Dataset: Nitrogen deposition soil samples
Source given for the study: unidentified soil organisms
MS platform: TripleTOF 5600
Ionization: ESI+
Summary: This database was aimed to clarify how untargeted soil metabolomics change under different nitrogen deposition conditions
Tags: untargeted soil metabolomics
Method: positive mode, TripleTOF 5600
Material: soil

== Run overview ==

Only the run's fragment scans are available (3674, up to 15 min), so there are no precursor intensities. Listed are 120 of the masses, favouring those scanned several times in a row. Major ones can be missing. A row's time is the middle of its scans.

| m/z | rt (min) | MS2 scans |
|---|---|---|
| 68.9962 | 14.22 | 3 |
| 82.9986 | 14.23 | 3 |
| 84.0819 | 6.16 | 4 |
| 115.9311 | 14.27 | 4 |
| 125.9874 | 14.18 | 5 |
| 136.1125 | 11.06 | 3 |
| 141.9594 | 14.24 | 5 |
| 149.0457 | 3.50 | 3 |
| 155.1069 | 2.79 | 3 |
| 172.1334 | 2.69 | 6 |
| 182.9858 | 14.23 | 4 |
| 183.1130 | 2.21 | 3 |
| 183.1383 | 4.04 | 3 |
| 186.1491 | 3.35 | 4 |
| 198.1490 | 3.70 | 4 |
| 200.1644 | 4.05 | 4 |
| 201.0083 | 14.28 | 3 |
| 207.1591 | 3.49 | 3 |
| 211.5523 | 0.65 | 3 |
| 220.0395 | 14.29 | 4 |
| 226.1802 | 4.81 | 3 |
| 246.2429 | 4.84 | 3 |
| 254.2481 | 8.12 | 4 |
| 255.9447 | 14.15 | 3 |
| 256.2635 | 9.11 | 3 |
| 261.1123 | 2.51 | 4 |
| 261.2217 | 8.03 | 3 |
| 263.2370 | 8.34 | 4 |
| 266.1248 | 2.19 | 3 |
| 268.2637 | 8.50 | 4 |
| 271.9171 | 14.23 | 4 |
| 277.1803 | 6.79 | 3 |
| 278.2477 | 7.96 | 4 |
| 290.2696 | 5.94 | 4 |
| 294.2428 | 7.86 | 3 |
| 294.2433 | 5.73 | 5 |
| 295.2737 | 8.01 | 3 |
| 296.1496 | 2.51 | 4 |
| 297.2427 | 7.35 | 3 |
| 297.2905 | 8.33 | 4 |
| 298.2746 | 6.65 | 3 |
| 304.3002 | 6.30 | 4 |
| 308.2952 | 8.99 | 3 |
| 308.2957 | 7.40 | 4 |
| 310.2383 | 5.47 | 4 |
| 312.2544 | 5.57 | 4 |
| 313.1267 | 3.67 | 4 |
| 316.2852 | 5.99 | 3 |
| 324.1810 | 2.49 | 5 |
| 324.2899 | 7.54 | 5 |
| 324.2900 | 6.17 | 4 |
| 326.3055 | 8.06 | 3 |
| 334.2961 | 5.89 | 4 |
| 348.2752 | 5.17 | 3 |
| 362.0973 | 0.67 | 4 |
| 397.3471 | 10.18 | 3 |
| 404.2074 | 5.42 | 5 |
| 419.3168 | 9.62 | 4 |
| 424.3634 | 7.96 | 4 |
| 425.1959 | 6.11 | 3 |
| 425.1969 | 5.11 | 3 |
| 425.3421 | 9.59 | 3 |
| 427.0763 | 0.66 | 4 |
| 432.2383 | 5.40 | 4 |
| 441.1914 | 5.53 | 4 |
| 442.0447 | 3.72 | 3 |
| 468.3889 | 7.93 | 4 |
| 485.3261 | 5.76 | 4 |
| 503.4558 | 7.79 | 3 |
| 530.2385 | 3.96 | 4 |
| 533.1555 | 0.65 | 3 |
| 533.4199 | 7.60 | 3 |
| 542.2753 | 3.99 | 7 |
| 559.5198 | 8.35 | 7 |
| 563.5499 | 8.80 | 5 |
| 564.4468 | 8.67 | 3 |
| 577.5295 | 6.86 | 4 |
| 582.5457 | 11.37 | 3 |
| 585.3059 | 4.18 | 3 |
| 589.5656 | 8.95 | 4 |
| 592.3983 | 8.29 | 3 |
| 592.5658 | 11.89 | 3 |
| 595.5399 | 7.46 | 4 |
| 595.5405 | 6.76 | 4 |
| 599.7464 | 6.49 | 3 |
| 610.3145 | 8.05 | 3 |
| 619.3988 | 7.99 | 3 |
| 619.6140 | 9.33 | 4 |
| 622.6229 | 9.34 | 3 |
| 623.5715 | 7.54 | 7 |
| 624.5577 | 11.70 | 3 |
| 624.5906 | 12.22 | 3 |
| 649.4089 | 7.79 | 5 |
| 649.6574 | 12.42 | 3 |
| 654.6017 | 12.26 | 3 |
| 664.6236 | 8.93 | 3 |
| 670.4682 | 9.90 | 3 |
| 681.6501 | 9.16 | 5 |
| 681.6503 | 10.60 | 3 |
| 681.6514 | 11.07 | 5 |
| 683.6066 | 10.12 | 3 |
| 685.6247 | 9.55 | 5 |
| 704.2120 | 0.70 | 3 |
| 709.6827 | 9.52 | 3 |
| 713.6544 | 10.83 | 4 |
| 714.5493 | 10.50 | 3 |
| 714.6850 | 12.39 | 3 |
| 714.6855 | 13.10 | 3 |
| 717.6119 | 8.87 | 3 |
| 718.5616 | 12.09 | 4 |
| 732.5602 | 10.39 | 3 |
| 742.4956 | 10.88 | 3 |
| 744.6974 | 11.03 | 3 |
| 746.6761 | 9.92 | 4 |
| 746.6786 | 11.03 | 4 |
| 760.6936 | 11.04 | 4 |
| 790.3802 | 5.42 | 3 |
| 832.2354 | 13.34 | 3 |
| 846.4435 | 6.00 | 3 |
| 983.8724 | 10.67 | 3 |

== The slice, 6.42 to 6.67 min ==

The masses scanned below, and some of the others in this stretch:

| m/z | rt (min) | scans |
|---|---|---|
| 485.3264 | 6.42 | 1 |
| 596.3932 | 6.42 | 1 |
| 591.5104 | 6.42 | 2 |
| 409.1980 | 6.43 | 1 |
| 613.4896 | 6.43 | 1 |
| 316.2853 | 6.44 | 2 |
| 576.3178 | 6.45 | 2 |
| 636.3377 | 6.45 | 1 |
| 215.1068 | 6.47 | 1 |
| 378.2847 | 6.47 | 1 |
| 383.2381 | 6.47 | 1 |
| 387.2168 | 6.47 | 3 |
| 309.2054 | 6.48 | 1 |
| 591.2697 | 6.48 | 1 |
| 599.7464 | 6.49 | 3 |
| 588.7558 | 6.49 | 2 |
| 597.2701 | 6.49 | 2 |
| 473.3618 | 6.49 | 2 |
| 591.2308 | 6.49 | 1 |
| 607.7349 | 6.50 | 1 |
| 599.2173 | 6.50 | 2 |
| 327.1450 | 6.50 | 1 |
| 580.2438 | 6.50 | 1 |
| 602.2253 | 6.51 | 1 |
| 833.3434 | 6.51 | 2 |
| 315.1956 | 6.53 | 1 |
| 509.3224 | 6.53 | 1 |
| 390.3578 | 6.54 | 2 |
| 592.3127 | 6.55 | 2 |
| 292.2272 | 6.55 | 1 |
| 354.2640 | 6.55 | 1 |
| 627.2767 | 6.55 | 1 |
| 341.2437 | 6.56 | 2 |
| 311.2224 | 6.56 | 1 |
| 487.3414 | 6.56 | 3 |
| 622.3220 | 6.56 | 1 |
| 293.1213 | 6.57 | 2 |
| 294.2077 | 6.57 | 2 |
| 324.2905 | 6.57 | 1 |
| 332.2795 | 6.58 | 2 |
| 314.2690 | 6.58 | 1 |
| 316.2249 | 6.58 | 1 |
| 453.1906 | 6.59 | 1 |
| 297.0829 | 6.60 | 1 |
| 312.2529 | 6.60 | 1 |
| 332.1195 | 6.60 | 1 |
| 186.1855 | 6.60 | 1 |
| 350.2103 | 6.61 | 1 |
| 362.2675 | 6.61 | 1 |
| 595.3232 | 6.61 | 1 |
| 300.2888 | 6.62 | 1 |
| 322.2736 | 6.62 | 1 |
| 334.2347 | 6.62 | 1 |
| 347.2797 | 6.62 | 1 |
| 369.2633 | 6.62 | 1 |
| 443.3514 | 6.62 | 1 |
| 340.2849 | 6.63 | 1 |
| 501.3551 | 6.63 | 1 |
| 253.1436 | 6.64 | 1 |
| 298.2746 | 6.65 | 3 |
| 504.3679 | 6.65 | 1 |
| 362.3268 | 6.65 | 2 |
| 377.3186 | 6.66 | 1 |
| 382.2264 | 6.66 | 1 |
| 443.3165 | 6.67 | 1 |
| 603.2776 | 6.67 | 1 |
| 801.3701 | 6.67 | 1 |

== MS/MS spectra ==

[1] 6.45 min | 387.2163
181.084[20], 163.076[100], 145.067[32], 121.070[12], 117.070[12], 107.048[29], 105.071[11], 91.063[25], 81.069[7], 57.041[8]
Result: Best ion formula, uncertain: C23H31O5+. This scan alone may not settle the call. (p = 0.77).
Assigned peaks: 81.069 C6H9+ | 105.071 C8H9+ | 107.048 C7H7O+ | 117.070 C9H9+ | 163.076 C10H11O2+
Structure candidates for C23H30O5 [M+H]+, most likely first: 0.10 CC=Cc1ccc(OC(C)C(OC(C)C)c2ccc(O)c(CO)c2)c(OC)c1 | 0.03 CC=Cc1ccc(OC(C)C(OCCC)c2ccc(O)c(CO)c2)c(OC)c1 | 0.87 something else

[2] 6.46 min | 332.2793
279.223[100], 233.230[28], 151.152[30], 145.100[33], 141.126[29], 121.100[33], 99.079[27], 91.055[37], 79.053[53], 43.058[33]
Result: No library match. Formula candidates: C18H38NO4+, score 0.47. Small ions: 91.055 C7H7+. Commonly read as 91.055 (benzyl or tropylium), though other structures fit.

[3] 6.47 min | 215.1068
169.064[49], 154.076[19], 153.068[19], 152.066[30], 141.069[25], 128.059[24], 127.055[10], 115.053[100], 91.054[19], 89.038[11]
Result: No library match. No confident formula. Neutral losses: C2H6O to 169.064. Small ions: 127.055 C10H7+.

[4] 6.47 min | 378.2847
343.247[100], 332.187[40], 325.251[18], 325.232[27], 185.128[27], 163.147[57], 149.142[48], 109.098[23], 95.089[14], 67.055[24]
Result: The ion is C19H40NO6+. This scan alone may not settle the call.

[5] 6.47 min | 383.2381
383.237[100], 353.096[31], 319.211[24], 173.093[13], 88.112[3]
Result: Best ion formula, uncertain: C19H36NaO6+. This ion alone may not settle the call. (p = 0.84).
Assigned peaks: 319.211 C16H31O6+ loss of C3H5Na | 383.237 C19H36NaO6+ precursor

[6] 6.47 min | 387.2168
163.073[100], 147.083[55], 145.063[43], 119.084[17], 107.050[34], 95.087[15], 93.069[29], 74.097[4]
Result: Best ion formula, uncertain: C23H31O5+. This scan alone may not settle the call. Much of the strong signal is not assigned to this ion.

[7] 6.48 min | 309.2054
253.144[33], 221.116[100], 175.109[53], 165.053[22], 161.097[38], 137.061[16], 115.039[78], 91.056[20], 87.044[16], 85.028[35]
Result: Ion C18H29O4+, likely [M+H]+ of C18H28O4; structure open. (p = 0.81).
Assigned peaks: 85.028 C4H5O2+ | 87.044 C4H7O2+ | 115.039 C5H7O3+ | 137.061 C8H9O2+ | 161.097 C11H13O+ | 221.116 C13H17O3+ loss of C5H12O | 253.144 C14H21O4+ loss of C4H8

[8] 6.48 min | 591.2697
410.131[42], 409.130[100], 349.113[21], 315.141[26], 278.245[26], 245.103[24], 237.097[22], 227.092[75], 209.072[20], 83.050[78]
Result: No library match. No confident formula.

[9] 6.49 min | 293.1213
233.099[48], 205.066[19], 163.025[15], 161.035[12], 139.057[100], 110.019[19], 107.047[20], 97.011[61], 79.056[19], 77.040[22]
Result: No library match. No confident formula. Neutral losses: C2H4O2 to 233.099. Small ions: 79.056 C6H7+.

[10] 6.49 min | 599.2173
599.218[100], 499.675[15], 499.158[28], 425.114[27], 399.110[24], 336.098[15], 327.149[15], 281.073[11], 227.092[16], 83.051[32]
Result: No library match. No confident formula. Small ions: 83.051 C5H7O+.

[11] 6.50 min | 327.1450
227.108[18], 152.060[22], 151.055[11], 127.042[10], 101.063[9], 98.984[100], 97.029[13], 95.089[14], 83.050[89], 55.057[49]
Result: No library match. No confident formula.

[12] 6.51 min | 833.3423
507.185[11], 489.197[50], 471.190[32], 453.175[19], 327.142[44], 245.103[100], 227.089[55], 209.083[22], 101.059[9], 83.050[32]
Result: Best ion formula, uncertain: C38H57O20+. (p = 0.79).
Assigned peaks: 83.050 C5H7O+ | 101.059 C5H9O2+ | 209.083 C11H13O4+ | 245.103 C11H17O6+ | 471.190 C22H31O11+ | 489.197 C22H33O12+ | 507.185 C25H31O11+

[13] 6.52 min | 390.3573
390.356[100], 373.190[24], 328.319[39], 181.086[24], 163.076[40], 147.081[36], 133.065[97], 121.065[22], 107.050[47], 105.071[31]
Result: Best ion formula, uncertain: C22H48NO4+.

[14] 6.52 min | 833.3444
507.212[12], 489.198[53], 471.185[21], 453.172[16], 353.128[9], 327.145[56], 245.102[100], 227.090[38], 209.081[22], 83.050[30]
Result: Best ion formula, uncertain: C38H57O20+. (p = 0.79).
Assigned peaks: 83.050 C5H7O+ | 209.081 C11H13O4+ | 227.090 C11H15O5+ | 245.102 C11H17O6+ | 327.145 C16H23O7+ | 453.172 C29H25O5+ | 471.185 C22H31O11+ | 489.198 C22H33O12+ | 507.212 C22H35O13+

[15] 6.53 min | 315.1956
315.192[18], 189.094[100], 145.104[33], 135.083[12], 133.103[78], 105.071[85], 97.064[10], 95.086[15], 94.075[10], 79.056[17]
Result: Best ion formula, uncertain: C20H27O3+. (p = 0.73).
Assigned peaks: 95.086 C7H11+ | 97.064 C6H9O+ | 105.071 C8H9+ | 133.103 C10H13+

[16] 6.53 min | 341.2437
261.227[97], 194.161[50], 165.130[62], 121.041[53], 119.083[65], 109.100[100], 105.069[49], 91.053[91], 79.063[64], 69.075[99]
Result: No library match. No confident formula.

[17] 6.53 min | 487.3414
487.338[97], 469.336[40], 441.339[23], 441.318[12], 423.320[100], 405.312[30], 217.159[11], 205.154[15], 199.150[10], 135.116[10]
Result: Ion C30H47O5+, likely [M+H]+ of C30H46O5; structure open.

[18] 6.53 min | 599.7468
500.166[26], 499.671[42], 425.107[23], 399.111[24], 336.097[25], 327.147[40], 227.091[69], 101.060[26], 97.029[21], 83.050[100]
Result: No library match. No confident formula.

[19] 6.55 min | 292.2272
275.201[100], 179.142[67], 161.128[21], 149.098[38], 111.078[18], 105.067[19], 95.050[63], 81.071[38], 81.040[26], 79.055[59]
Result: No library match. No confident formula. Neutral losses: NH3 to 275.201. Small ions: 81.071 C6H9+, 79.055 C6H7+.

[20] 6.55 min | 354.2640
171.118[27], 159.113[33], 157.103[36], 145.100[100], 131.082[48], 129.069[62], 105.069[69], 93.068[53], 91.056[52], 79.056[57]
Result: Ion C20H36NO4+, likely [M+NH4]+ of C20H32O4; structure open.

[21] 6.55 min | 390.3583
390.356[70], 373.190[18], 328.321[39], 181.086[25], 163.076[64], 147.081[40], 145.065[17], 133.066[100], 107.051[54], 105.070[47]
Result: Best ion formula, uncertain: C22H48NO4+.

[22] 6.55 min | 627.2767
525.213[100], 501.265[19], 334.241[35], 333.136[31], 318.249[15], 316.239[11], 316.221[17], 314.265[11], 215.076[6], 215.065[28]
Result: Ion C32H44NaO11+, likely [M+Na]+ of C32H44O11; structure open. This ion alone may not settle the call. (p = 0.91).
Assigned peaks: 215.076 C6H15O8+ | 333.136 C18H21O6+

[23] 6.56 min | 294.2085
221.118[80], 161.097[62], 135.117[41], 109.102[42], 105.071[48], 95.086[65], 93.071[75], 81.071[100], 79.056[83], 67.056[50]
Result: Best ion formula, uncertain: C17H28NO3+. This scan alone may not settle the call. (p = 0.87).
Assigned peaks: 67.056 C5H7+ | 79.056 C6H7+ | 81.071 C6H9+ | 93.071 C7H9+ | 95.086 C7H11+ | 105.071 C8H9+ | 109.102 C8H13+ | 135.117 C10H15+ | 161.097 C11H13O+ | 221.118 C13H17O3+ loss of C4H11N

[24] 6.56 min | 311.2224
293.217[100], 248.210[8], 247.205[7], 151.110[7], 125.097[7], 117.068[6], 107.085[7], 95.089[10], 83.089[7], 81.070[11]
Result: Ion C18H31O4+, likely [M+H]+ of C18H30O4; structure open. Much of the strong signal is not assigned to this ion.

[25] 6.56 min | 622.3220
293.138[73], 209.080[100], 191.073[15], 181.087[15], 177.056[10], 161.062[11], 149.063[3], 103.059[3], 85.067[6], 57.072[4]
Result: Comes out with scan 22, and together they fit one molecule, C32H44O11, as [M+Na]+ there and [M+NH4]+ here. [M+NH4]+ of C32H44O11; a weak lead is COc1cc(C(O)C(COC(=O)CC(C)C)Oc2c(OC)cc(C=CCOC(=O)CC(C)C)cc2OC)cc(OC)c1O or something close to it. (p = 0.51).
Assigned peaks: 177.056 C10H9O3+ | 181.087 C10H13O3+ | 209.080 C11H13O4+ | 293.138 C16H21O5+
Structure candidates for C32H44O11 [M+NH4]+, most likely first: 0.34 COc1cc(C(O)C(COC(=O)CC(C)C)Oc2c(OC)cc(C=CCOC(=O)CC(C)C)cc2OC)cc(OC)c1O | 0.03 COc1cc(C(OC(=O)CC(C)C)C(C)Oc2c(OC)cc(C(O)C(C)OC(=O)CC(C)C)cc2OC)cc2c1OCO2 (in silico) | 0.63 something else

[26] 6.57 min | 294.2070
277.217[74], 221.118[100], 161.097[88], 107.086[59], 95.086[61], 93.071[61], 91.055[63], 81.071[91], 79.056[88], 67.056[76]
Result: Best ion formula, uncertain: C17H28NO3+. (p = 0.89).
Assigned peaks: 79.056 C6H7+ | 81.071 C6H9+ | 91.055 C7H7+ | 93.071 C7H9+ | 95.086 C7H11+ | 107.086 C8H11+ | 161.097 C11H13O+ | 221.118 C13H17O3+ loss of C4H11N

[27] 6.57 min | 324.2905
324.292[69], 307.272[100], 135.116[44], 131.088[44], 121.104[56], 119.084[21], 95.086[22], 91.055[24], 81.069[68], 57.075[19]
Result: The ion is C20H38NO2+.

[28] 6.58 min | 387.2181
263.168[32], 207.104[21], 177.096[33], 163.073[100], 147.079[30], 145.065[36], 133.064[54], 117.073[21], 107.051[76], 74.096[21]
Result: Ion C23H31O5+, likely [M+H]+ of C23H30O5; structure open.

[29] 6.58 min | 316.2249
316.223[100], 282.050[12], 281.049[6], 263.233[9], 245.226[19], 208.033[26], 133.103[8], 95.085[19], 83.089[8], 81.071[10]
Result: The ion is C18H31NNaO2+. This ion alone may not settle the call.

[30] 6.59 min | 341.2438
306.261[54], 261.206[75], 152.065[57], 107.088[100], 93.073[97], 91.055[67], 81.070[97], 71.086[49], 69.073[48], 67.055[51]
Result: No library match. No confident formula. Small ions: 71.086 C5H11+, 67.055 C5H7+.

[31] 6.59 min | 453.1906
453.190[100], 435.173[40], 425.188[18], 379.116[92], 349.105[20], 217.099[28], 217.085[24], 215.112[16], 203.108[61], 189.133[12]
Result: The ion is C26H29O7+. This scan alone may not settle the call. (p = 0.97).
Assigned peaks: 203.108 C13H15O2+ | 217.085 C13H13O3+ | 349.105 C21H17O5+ | 379.116 C22H19O6+ loss of C4H10O | 453.190 C26H29O7+ precursor

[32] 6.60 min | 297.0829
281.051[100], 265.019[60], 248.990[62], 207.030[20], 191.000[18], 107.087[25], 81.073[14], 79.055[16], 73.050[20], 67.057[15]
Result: Likely siloxane background ion. (p = 0.95)

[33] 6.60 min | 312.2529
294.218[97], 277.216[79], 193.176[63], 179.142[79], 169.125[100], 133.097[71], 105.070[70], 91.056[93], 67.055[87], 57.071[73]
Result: The ion is C18H34NO3+. This scan alone may not settle the call. (p = 0.97).
Assigned peaks: 57.071 C4H9+ | 67.055 C5H7+ | 91.056 C7H7+ | 105.070 C8H9+ | 277.216 C18H29O2+ loss of H2O + NH3

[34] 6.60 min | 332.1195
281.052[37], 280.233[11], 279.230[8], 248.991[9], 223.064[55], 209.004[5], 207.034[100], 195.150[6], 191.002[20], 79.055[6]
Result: Likely siloxane background ion. (p = 0.95)

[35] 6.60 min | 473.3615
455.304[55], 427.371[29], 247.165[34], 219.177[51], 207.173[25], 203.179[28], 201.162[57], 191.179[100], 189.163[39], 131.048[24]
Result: The ion is C30H49O4+. (p = 1.00).
Assigned peaks: 189.163 C14H21+ | 191.179 C14H23+ | 201.162 C15H21+ | 203.179 C15H23+ | 219.177 C15H23O+

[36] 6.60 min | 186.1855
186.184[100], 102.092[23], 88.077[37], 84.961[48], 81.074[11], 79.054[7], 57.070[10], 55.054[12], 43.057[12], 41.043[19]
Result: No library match. No confident formula. Small ions: 88.077 C4H10NO+, 57.070 C4H9+, 55.054 C4H7+.

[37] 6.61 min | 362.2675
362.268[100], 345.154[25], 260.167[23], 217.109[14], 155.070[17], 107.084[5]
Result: The ion is C20H37NNaO3+. This ion alone may not settle the call.

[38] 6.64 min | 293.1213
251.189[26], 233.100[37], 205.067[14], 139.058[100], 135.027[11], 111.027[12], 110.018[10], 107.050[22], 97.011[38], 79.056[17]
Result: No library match. Formula candidates: C16H21O3S+, score 0.43. Neutral losses: C2H4O2 to 233.100. Small ions: 79.056 C6H7+.

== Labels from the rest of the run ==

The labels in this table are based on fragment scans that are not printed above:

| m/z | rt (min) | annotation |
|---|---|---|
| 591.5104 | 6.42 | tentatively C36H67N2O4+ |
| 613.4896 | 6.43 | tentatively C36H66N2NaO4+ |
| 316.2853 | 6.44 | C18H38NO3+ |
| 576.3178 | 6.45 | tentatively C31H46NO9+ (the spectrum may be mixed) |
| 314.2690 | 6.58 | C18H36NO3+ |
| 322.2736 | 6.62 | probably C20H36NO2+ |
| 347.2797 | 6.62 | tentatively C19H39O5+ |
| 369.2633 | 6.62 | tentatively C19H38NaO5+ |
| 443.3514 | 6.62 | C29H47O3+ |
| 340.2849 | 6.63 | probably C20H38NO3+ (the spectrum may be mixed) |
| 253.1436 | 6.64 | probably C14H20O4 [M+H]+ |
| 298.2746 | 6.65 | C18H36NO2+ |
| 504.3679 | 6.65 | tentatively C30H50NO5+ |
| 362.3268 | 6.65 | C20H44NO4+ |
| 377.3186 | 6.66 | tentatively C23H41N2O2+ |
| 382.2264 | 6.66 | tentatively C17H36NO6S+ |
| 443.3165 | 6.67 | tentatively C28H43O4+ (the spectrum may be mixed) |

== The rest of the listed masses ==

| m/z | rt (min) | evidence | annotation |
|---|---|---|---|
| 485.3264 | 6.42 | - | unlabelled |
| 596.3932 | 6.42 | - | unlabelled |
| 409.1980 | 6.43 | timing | probably [M+Na]+ of the molecule that gives 387.2168 (C23H30O5) |
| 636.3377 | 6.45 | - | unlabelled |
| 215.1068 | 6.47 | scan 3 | unlabelled |
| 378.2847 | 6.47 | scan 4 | probably C19H40NO6+ |
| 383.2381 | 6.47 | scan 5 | tentatively C19H36NaO6+ |
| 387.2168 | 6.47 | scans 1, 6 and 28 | probably C23H30O5 [M+H]+ |
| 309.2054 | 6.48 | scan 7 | probably C18H28O4 [M+H]+ |
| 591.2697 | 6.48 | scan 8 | unlabelled |
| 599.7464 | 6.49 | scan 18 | unlabelled |
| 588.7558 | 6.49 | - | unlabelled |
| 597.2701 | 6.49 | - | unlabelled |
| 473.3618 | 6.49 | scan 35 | C30H49O4+ |
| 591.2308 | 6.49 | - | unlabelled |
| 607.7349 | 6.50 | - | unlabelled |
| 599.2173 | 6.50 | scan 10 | unlabelled |
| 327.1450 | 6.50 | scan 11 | unlabelled |
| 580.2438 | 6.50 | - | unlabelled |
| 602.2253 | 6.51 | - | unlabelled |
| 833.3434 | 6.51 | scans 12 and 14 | tentatively C38H57O20+ |
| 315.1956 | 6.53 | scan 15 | tentatively C20H27O3+ |
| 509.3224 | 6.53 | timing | probably [M+Na]+ of the molecule that gives 487.3414 (C30H46O5) |
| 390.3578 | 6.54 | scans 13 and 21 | tentatively C22H48NO4+ |
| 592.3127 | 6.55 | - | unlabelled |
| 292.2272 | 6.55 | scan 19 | unlabelled |
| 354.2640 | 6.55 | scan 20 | probably C20H32O4 [M+NH4]+ |
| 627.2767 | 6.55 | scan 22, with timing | probably [M+Na]+ of the molecule that gives 622.3220 (C32H44O11) |
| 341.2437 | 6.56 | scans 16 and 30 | unlabelled |
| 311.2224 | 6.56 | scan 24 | probably C18H30O4 [M+H]+ (the spectrum may be mixed) |
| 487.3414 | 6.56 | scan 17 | probably C30H46O5 [M+H]+ |
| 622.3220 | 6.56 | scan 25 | tentatively COc1cc(C(O)C(COC(=O)CC(C)C)Oc2c(OC)cc(C=CCOC(=O)CC(C)C)cc2OC)cc(OC)c1O or an isomer, C32H44O11 [M+NH4]+ |
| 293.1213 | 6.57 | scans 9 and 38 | unlabelled |
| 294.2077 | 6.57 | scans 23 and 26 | tentatively C17H28NO3+ |
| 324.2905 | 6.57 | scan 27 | probably C20H38NO2+ |
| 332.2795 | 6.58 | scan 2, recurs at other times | unlabelled (perhaps background, or a peak's tail) |
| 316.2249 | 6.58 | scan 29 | probably C18H31NNaO2+ |
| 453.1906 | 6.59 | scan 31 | probably C26H29O7+ |
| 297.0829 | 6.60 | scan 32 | probably a siloxane background ion |
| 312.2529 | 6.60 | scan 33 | probably C18H34NO3+ |
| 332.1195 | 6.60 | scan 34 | probably a siloxane background ion |
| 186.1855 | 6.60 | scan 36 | unlabelled |
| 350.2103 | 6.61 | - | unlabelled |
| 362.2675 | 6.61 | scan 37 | probably C20H37NNaO3+ |
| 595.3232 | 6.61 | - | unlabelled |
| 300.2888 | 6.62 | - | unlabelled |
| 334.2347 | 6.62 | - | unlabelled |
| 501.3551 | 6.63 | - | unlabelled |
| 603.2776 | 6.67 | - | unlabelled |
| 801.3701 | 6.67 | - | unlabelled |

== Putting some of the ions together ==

- At 6.47 min, 2 masses probably come from one molecule, C23H30O5: 387.2168 [M+H]+ and 409.1980 [M+Na]+.
- At 6.56 min, 2 masses probably come from one molecule, C30H46O5: 487.3414 [M+H]+ and 509.3224 [M+Na]+.
- At 6.56 min, 2 masses probably come from one molecule, tentatively COc1cc(C(O)C(COC(=O)CC(C)C)Oc2c(OC)cc(C=CCOC(=O)CC(C)C)cc2OC)cc(OC)c1O or an isomer (C32H44O11): 622.3220 [M+NH4]+ and 627.2767 [M+Na]+.